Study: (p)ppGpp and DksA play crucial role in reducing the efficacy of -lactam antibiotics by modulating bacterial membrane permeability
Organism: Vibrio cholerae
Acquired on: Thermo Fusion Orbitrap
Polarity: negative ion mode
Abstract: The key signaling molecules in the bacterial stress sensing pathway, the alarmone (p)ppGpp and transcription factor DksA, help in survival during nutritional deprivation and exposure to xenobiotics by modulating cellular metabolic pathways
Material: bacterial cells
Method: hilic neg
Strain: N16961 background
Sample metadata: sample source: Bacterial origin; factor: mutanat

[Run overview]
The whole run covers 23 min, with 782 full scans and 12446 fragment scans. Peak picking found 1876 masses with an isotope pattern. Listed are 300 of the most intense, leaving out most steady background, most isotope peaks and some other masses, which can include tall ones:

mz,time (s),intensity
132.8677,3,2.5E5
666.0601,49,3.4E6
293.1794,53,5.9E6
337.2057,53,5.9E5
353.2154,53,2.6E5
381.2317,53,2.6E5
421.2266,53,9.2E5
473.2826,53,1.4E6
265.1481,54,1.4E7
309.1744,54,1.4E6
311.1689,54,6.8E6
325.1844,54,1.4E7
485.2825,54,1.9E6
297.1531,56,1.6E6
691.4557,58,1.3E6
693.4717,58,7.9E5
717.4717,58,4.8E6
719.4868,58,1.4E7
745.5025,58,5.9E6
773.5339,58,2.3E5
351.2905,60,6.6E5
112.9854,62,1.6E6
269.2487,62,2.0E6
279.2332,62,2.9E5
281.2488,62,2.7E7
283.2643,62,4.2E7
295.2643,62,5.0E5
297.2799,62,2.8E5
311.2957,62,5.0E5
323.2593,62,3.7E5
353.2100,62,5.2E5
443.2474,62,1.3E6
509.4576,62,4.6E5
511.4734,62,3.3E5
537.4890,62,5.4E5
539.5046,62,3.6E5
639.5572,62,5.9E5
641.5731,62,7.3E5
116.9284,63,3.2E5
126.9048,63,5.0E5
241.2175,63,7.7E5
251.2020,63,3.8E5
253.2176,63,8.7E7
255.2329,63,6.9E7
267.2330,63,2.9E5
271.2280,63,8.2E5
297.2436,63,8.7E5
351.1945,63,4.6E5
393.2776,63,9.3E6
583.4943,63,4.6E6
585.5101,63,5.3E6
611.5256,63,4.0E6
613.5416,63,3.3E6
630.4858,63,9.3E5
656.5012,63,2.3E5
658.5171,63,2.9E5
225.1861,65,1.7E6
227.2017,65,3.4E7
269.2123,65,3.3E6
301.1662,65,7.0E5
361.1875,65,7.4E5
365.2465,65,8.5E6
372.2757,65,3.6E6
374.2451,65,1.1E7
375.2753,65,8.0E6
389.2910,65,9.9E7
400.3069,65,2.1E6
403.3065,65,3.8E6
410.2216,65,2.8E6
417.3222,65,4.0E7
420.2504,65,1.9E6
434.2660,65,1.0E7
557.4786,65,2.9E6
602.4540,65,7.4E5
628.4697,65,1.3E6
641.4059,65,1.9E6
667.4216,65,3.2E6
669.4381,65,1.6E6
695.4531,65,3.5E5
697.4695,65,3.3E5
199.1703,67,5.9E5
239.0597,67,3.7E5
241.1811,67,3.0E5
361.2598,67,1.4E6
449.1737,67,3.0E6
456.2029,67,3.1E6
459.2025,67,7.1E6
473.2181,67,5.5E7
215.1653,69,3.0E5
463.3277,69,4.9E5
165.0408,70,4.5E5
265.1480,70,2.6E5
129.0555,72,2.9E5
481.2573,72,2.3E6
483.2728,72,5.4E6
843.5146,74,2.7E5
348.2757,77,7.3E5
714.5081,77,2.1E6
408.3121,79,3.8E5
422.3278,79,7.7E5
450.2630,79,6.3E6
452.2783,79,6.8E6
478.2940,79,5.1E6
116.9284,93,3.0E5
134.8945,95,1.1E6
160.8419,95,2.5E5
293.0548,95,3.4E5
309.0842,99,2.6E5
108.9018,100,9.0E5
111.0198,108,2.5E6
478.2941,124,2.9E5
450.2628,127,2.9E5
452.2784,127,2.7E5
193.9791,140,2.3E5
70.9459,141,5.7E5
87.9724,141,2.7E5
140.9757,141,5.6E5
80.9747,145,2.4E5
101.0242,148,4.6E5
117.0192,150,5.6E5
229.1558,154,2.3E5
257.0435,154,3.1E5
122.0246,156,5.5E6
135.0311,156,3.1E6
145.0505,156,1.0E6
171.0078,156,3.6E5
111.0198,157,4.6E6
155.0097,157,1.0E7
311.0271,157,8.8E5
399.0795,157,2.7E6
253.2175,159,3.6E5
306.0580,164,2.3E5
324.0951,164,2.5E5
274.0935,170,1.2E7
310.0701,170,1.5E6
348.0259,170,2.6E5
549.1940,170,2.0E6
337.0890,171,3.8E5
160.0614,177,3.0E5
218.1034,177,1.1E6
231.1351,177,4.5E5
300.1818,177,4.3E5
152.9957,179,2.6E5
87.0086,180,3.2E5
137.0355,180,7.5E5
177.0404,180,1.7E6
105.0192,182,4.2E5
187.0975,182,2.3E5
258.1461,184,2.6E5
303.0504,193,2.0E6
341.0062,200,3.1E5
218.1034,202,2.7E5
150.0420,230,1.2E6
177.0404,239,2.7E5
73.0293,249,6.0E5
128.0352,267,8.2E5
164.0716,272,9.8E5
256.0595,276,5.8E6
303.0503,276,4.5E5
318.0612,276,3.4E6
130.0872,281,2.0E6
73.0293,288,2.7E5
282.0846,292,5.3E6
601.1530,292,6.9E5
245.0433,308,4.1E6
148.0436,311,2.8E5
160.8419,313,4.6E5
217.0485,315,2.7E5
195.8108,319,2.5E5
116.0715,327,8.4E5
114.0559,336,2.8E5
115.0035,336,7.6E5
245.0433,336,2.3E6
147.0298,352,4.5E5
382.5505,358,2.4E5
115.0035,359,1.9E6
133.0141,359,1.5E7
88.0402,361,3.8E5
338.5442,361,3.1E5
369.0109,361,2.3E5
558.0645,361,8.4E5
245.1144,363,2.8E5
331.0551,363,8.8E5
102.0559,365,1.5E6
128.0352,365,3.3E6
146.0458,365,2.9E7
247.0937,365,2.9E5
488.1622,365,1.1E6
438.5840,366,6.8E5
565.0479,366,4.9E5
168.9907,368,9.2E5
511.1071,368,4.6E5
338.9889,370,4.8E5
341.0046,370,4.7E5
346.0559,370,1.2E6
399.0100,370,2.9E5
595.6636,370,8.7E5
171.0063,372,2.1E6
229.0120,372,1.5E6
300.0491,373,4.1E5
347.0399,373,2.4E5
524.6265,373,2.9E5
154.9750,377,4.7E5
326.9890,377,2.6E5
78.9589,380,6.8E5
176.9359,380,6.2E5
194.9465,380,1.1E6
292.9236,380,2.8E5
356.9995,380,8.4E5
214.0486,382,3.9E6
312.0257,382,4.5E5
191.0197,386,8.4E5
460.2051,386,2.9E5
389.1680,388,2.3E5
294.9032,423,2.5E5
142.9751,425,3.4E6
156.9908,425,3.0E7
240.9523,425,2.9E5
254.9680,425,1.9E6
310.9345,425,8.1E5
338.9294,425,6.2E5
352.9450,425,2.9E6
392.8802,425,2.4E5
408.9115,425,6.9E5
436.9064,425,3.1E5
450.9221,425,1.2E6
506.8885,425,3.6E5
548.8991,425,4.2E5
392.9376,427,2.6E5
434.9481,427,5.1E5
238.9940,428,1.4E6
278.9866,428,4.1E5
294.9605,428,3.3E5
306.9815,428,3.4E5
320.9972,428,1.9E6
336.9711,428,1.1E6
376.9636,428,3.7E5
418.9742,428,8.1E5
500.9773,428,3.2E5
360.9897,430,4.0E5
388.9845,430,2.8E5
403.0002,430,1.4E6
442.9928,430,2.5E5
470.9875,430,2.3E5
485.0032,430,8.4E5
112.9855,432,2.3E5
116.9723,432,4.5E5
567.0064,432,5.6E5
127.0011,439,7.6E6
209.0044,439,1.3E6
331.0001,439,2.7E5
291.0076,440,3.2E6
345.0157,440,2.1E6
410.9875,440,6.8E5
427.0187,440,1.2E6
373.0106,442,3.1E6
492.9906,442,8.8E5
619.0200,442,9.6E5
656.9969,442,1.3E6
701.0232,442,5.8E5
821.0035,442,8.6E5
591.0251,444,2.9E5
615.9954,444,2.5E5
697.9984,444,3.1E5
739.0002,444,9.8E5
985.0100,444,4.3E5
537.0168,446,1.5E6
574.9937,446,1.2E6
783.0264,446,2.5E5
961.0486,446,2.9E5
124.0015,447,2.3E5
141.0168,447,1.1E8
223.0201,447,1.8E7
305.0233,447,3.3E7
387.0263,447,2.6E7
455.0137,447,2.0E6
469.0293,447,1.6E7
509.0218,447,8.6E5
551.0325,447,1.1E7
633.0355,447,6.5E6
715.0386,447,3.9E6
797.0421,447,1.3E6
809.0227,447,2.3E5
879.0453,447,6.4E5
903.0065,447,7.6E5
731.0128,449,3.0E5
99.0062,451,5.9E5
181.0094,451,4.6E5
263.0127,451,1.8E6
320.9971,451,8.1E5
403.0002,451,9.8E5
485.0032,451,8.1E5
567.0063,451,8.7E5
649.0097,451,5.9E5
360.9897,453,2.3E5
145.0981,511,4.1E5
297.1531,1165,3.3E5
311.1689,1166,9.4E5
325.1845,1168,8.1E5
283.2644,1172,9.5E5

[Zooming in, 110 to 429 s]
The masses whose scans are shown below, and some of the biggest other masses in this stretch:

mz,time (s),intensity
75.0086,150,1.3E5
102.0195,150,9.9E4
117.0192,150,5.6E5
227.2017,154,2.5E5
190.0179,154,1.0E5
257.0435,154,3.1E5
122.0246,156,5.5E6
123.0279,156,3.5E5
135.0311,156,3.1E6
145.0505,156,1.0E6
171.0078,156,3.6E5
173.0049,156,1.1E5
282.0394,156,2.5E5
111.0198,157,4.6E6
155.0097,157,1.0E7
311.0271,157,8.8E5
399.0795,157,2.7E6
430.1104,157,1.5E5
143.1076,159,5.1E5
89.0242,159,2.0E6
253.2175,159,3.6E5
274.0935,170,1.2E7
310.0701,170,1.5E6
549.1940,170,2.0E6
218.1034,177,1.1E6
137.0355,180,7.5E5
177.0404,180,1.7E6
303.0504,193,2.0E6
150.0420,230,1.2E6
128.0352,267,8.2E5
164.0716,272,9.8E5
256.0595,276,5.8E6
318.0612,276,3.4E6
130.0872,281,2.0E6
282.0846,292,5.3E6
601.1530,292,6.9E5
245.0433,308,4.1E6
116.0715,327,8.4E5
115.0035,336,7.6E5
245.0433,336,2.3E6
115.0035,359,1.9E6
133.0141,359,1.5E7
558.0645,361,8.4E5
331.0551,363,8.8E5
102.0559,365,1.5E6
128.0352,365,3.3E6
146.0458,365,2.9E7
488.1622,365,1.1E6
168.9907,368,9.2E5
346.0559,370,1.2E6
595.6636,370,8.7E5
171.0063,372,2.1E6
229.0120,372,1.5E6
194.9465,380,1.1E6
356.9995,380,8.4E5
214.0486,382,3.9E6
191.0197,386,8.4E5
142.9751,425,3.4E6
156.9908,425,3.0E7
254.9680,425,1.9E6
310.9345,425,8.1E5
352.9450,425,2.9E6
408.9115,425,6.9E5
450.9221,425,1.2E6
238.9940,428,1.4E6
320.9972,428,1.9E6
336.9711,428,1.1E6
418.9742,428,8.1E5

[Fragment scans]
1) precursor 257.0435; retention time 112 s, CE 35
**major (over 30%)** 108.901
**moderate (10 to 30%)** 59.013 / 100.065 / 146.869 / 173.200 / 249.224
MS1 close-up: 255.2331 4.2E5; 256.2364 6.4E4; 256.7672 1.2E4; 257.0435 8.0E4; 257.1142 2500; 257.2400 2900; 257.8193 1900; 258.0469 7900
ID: Likely inorganic or metal-containing ion. This scan alone may not settle the call. Confidence 0.78.

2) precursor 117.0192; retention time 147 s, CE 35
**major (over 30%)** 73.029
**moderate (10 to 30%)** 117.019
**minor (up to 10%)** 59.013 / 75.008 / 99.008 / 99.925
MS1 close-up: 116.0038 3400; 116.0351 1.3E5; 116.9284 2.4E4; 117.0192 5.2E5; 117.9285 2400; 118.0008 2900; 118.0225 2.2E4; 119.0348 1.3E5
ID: Likely Succinic acid, O=C(O)CCC(=O)O (C4H6O4, [M-H]-). Confidence 0.77.
Chance of each structure for C4H6O4 [M-H]-: Succinic acid, O=C(O)CCC(=O)O: 0.77 | none of these: 0.23
Fragment ions: m/z 73.029 C3H5O2- (loss of CO2) | m/z 99.008 C4H3O3- (loss of H2O) | m/z 117.019 C4H5O4- (precursor)

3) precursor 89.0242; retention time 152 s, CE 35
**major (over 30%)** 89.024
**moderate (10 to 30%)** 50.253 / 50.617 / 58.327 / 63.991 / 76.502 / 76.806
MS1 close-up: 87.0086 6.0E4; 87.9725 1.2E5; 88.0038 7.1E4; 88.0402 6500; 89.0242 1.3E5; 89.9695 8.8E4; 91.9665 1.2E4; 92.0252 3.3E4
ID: Ion formula probably C3H5O3-. This scan alone may not settle the call.

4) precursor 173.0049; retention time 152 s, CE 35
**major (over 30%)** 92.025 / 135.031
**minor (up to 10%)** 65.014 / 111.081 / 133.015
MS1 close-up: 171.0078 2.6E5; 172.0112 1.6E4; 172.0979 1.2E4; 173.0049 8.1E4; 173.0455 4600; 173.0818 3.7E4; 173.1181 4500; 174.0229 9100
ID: Ion C5H4ClN4O-, likely [M-H]- of C5H5ClN4O; structure open. The selected precursor is its M+2 isotope peak. Confidence 0.81.

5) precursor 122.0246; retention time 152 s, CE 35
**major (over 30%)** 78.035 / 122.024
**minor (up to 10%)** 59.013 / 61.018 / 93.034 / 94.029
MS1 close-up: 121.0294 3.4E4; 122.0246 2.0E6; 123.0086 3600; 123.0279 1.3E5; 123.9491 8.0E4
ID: Tentatively nicotinic acid, O=C(O)c1cccnc1 (C6H5NO2, [M-H]-). Confidence 0.52.
Chance of each structure for C6H5NO2 [M-H]-: nicotinic acid, O=C(O)c1cccnc1: 0.52 | Isonicotinic acid, O=C(O)c1ccncc1: 0.06 | 2-hydroxyazepin-4-one, O=c1cccnc(O)c1: 0.06 | none of these: 0.36
Fragment ions: m/z 78.035 C5H4N- (loss of CO2) | m/z 94.029 C5H4NO- (loss of CO) | m/z 122.024 C6H4NO2- (precursor)

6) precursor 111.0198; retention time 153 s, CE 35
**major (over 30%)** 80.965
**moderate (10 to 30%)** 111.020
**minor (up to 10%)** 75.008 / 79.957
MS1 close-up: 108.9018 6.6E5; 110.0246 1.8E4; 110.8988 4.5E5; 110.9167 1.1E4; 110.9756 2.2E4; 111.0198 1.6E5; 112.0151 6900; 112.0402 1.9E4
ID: Composition C4H3N2O2-; not identified further. Possibly formed in the source. Some main peaks are unassigned, so the spectrum may be mixed. The spectrum may be mixed.

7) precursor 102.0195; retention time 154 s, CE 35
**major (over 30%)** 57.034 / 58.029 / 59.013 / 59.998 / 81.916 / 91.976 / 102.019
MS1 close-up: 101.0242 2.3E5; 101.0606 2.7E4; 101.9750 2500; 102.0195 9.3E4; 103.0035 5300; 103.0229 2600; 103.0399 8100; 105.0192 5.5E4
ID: Ion C3H4NO3-, likely [M-H]- of C3H5NO3; structure open.

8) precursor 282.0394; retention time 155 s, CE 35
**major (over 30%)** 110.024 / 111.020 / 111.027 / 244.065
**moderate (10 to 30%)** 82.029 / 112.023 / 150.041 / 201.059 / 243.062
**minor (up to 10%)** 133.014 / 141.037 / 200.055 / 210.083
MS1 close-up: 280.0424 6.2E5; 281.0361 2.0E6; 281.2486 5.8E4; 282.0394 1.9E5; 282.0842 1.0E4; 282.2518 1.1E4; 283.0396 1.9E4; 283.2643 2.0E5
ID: Formula: undetermined. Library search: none.

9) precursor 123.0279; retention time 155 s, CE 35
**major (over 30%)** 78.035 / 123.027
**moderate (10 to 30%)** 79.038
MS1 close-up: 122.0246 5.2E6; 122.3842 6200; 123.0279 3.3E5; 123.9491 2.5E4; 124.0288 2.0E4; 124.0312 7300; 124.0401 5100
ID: Ion C6H4NO2-, likely [M-H]- of C6H5NO2; structure open. The selected precursor is its M+1 isotope peak. Confidence 0.92.

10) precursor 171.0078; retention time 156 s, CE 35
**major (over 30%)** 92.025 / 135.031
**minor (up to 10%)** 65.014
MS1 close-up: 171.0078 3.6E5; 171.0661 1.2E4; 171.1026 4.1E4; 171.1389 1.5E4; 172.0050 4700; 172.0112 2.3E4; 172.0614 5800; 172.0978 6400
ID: Composition C5H4ClN4O-; not identified further. Confidence 1.00.
Fragment ions: m/z 65.014 C3HN2- (loss of C2H3ClN2O) | m/z 92.025 C4H2N3- (loss of CH2ClNO) | m/z 135.031 C5H3N4O- (loss of HCl)

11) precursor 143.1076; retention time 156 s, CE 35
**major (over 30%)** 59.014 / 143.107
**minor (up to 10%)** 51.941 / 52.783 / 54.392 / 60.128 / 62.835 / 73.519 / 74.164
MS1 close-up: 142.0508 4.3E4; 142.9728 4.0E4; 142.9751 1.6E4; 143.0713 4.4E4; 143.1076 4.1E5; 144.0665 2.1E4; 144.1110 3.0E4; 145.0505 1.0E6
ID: Ion C8H15O2-, likely [M-H]- of C8H16O2; structure open. This scan alone may not settle the call. Confidence 0.76.
Chance of each structure for C8H16O2 [M-H]-: Hexyl acetate, CCCCCCOC(C)=O: 0.22 | none of these: 0.78
Fragment ions: m/z 59.014 C2H3O2- (loss of C6H12) | m/z 143.107 C8H15O2- (precursor)

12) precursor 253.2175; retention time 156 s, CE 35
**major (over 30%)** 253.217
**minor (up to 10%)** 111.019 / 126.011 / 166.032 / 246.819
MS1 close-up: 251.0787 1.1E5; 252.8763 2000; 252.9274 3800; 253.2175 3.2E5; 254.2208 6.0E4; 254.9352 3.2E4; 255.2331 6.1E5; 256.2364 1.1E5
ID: Ion formula probably C16H29O2-. This scan alone may not settle the call.

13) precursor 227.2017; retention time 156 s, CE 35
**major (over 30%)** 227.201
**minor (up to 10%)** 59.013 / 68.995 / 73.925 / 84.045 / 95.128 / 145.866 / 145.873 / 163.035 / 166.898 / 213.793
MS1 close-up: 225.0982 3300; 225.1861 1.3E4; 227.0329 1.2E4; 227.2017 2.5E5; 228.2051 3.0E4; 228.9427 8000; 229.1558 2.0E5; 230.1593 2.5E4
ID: Composition C14H27O2-; not identified further.

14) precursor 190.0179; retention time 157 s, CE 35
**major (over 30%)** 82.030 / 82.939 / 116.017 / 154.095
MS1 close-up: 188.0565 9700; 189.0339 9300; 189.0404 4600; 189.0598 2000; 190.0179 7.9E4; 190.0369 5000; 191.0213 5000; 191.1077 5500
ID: Composition C6H8NO4S-; not identified further. Confidence 0.92.
Fragment ions: m/z 82.030 C4H4NO- (loss of C2H4O3S) | m/z 116.017 C4H6NOS- (loss of C2H2O3)

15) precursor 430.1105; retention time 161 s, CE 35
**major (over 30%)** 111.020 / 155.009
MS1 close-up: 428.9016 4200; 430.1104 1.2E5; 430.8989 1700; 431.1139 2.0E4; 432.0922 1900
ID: C16H20N3O11- fits the precursor's mass; [M-H]- of C16H21N3O11. Structure not assigned.
Fragment ions: m/z 111.020 C4H3N2O2- | m/z 155.009 C5H3N2O4-

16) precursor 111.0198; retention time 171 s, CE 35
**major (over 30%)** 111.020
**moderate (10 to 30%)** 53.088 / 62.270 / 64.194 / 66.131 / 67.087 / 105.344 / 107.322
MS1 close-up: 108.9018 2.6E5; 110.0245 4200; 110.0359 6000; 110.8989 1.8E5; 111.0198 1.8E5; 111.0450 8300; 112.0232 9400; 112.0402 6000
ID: Composition C4H3N2O2-; not identified further. This scan alone may not settle the call. Some main peaks are unassigned, so the spectrum may be mixed. The spectrum may be mixed.

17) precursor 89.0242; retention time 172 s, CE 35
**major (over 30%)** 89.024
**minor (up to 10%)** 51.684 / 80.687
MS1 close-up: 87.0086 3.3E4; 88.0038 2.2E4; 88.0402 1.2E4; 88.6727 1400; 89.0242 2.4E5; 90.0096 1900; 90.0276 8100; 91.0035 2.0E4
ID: Composition C3H5O3-; not identified further. This scan alone may not settle the call.

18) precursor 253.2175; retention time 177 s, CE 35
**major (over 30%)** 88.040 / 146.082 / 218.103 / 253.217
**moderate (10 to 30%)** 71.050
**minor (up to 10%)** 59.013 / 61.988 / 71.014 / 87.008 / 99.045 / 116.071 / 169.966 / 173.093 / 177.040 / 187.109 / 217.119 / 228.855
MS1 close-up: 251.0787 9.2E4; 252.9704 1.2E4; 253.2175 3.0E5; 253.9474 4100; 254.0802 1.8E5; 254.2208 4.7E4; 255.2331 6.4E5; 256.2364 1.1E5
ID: Composition C16H29O2-; not identified further. Some main peaks are unassigned, so the spectrum may be mixed.

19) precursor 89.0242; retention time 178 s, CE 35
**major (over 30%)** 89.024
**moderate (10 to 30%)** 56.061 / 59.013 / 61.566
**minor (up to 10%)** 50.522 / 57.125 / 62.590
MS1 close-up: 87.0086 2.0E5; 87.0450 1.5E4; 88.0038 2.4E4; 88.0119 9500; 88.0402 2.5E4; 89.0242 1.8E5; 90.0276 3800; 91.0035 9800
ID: Ion formula probably C3H5O3-. This ion alone may not settle the call.

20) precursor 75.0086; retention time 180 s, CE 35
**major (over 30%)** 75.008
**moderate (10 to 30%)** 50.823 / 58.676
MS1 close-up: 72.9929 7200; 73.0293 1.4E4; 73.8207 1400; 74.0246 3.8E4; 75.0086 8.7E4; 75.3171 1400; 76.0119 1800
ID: Composition C2H3O3-; not identified further. This scan alone may not settle the call.

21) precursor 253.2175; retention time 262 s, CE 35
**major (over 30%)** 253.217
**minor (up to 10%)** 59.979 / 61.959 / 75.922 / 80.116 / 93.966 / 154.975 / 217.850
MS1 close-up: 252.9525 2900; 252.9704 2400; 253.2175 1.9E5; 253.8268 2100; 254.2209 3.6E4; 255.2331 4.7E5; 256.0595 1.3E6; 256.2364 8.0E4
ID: Ion formula probably C16H29O2-.

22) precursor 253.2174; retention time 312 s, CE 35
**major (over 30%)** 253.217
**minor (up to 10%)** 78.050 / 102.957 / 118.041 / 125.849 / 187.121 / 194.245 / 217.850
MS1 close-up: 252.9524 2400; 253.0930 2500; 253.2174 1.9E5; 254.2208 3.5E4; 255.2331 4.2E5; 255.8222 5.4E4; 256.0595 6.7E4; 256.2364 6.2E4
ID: Ion formula probably C16H29O2-.

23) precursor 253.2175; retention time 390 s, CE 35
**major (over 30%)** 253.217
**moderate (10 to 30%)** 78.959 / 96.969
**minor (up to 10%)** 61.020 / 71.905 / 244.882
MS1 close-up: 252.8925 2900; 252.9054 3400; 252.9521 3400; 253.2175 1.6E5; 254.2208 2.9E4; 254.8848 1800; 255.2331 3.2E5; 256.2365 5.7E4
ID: Ion formula probably C16H29O2-.

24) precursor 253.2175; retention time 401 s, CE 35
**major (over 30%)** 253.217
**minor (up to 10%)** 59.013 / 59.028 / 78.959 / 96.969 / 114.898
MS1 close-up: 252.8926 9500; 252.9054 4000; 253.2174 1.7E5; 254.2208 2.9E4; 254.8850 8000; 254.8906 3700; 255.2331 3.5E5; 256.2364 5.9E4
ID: Ion formula probably C16H29O2-.

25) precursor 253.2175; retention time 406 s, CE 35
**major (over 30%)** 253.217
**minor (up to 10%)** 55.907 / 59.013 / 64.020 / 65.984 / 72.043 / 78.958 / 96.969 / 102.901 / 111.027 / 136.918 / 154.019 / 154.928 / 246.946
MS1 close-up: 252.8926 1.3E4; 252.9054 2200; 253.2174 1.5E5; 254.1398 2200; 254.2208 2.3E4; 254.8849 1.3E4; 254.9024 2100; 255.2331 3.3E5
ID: Ion formula probably C16H29O2-.

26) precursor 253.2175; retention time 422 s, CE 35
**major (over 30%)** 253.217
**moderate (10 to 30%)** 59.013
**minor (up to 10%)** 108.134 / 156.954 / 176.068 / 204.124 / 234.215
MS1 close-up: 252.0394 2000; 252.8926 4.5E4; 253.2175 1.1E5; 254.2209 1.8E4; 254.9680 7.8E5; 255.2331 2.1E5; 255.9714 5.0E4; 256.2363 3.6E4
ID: Ion formula probably C16H29O2-.

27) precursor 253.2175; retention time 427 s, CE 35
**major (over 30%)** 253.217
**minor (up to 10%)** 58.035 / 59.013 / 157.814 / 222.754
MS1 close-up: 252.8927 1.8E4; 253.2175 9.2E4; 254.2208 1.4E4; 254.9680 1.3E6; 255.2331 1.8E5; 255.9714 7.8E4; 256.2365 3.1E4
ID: Ion formula probably C16H29O2-.

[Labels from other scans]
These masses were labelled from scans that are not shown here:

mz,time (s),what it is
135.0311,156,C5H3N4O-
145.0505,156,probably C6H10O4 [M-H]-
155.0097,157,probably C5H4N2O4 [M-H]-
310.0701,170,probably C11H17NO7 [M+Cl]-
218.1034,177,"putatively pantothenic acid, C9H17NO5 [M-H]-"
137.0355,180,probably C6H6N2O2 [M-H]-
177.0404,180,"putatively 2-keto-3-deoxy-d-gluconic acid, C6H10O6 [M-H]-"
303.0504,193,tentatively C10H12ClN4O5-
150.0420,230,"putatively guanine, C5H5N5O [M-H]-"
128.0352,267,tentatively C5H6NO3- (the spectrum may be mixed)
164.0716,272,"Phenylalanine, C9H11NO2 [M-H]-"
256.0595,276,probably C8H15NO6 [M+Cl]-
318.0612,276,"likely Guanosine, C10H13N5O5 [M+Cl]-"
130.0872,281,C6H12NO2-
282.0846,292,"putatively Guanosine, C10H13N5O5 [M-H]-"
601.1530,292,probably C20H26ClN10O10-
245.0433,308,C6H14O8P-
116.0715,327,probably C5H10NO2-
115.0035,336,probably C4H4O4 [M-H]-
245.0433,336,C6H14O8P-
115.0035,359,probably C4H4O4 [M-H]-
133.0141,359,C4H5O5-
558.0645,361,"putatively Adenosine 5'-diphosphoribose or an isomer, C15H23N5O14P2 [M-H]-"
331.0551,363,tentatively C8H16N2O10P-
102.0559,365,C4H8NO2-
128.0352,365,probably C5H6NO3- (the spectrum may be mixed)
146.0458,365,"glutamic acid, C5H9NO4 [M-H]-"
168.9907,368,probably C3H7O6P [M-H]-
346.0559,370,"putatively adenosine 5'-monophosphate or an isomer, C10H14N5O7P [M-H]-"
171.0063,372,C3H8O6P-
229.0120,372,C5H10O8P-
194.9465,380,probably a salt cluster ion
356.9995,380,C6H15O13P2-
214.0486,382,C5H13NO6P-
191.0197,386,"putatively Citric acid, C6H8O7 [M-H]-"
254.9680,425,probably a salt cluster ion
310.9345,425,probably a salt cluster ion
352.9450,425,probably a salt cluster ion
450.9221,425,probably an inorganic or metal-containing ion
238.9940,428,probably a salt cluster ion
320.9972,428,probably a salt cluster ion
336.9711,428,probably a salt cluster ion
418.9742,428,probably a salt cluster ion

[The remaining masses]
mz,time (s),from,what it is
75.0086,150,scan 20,probably C2H3O3-
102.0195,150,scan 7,probably C3H5NO3 [M-H]-
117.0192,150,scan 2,"likely Succinic acid, C4H6O4 [M-H]-"
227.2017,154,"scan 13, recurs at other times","probably C14H27O2- (perhaps background, or a peak's tail)"
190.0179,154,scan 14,C6H8NO4S-
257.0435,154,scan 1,probably an inorganic or metal-containing ion
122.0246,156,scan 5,"tentatively nicotinic acid, C6H5NO2 [M-H]-"
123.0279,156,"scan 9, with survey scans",probably an isotope peak of 122.0246
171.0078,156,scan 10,C5H4ClN4O-
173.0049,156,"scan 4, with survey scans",probably an isotope peak of 171.0078
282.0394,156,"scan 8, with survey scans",probably an isotope peak of 279.0391
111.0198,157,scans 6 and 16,probably C4H3N2O2- (the spectrum may be mixed)
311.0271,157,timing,probably [2M-H]- of the molecule that gives 155.0097 (C5H4N2O4)
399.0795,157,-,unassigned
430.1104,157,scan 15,probably C16H21N3O11 [M-H]-
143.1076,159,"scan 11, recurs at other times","probably C8H16O2 [M-H]- (perhaps background, or a peak's tail)"
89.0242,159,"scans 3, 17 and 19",tentatively C3H5O3-
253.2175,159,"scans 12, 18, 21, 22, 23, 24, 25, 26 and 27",tentatively C16H29O2-
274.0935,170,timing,probably [M-H]- of the molecule that gives 310.0701 (C11H17NO7)
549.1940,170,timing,probably [2M-H]- of the molecule that gives 310.0701 (C11H17NO7)
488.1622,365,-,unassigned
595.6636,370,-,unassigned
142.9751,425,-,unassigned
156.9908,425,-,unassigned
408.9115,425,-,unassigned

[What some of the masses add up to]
- At 157 s, 2 masses probably come from one molecule, C5H4N2O4: 155.0097 [M-H]- and 311.0271 [2M-H]-.
- At 170 s, 3 masses probably come from one molecule, C11H17NO7: 310.0701 [M+Cl]-, 274.0935 [M-H]- and 549.1940 [2M-H]-.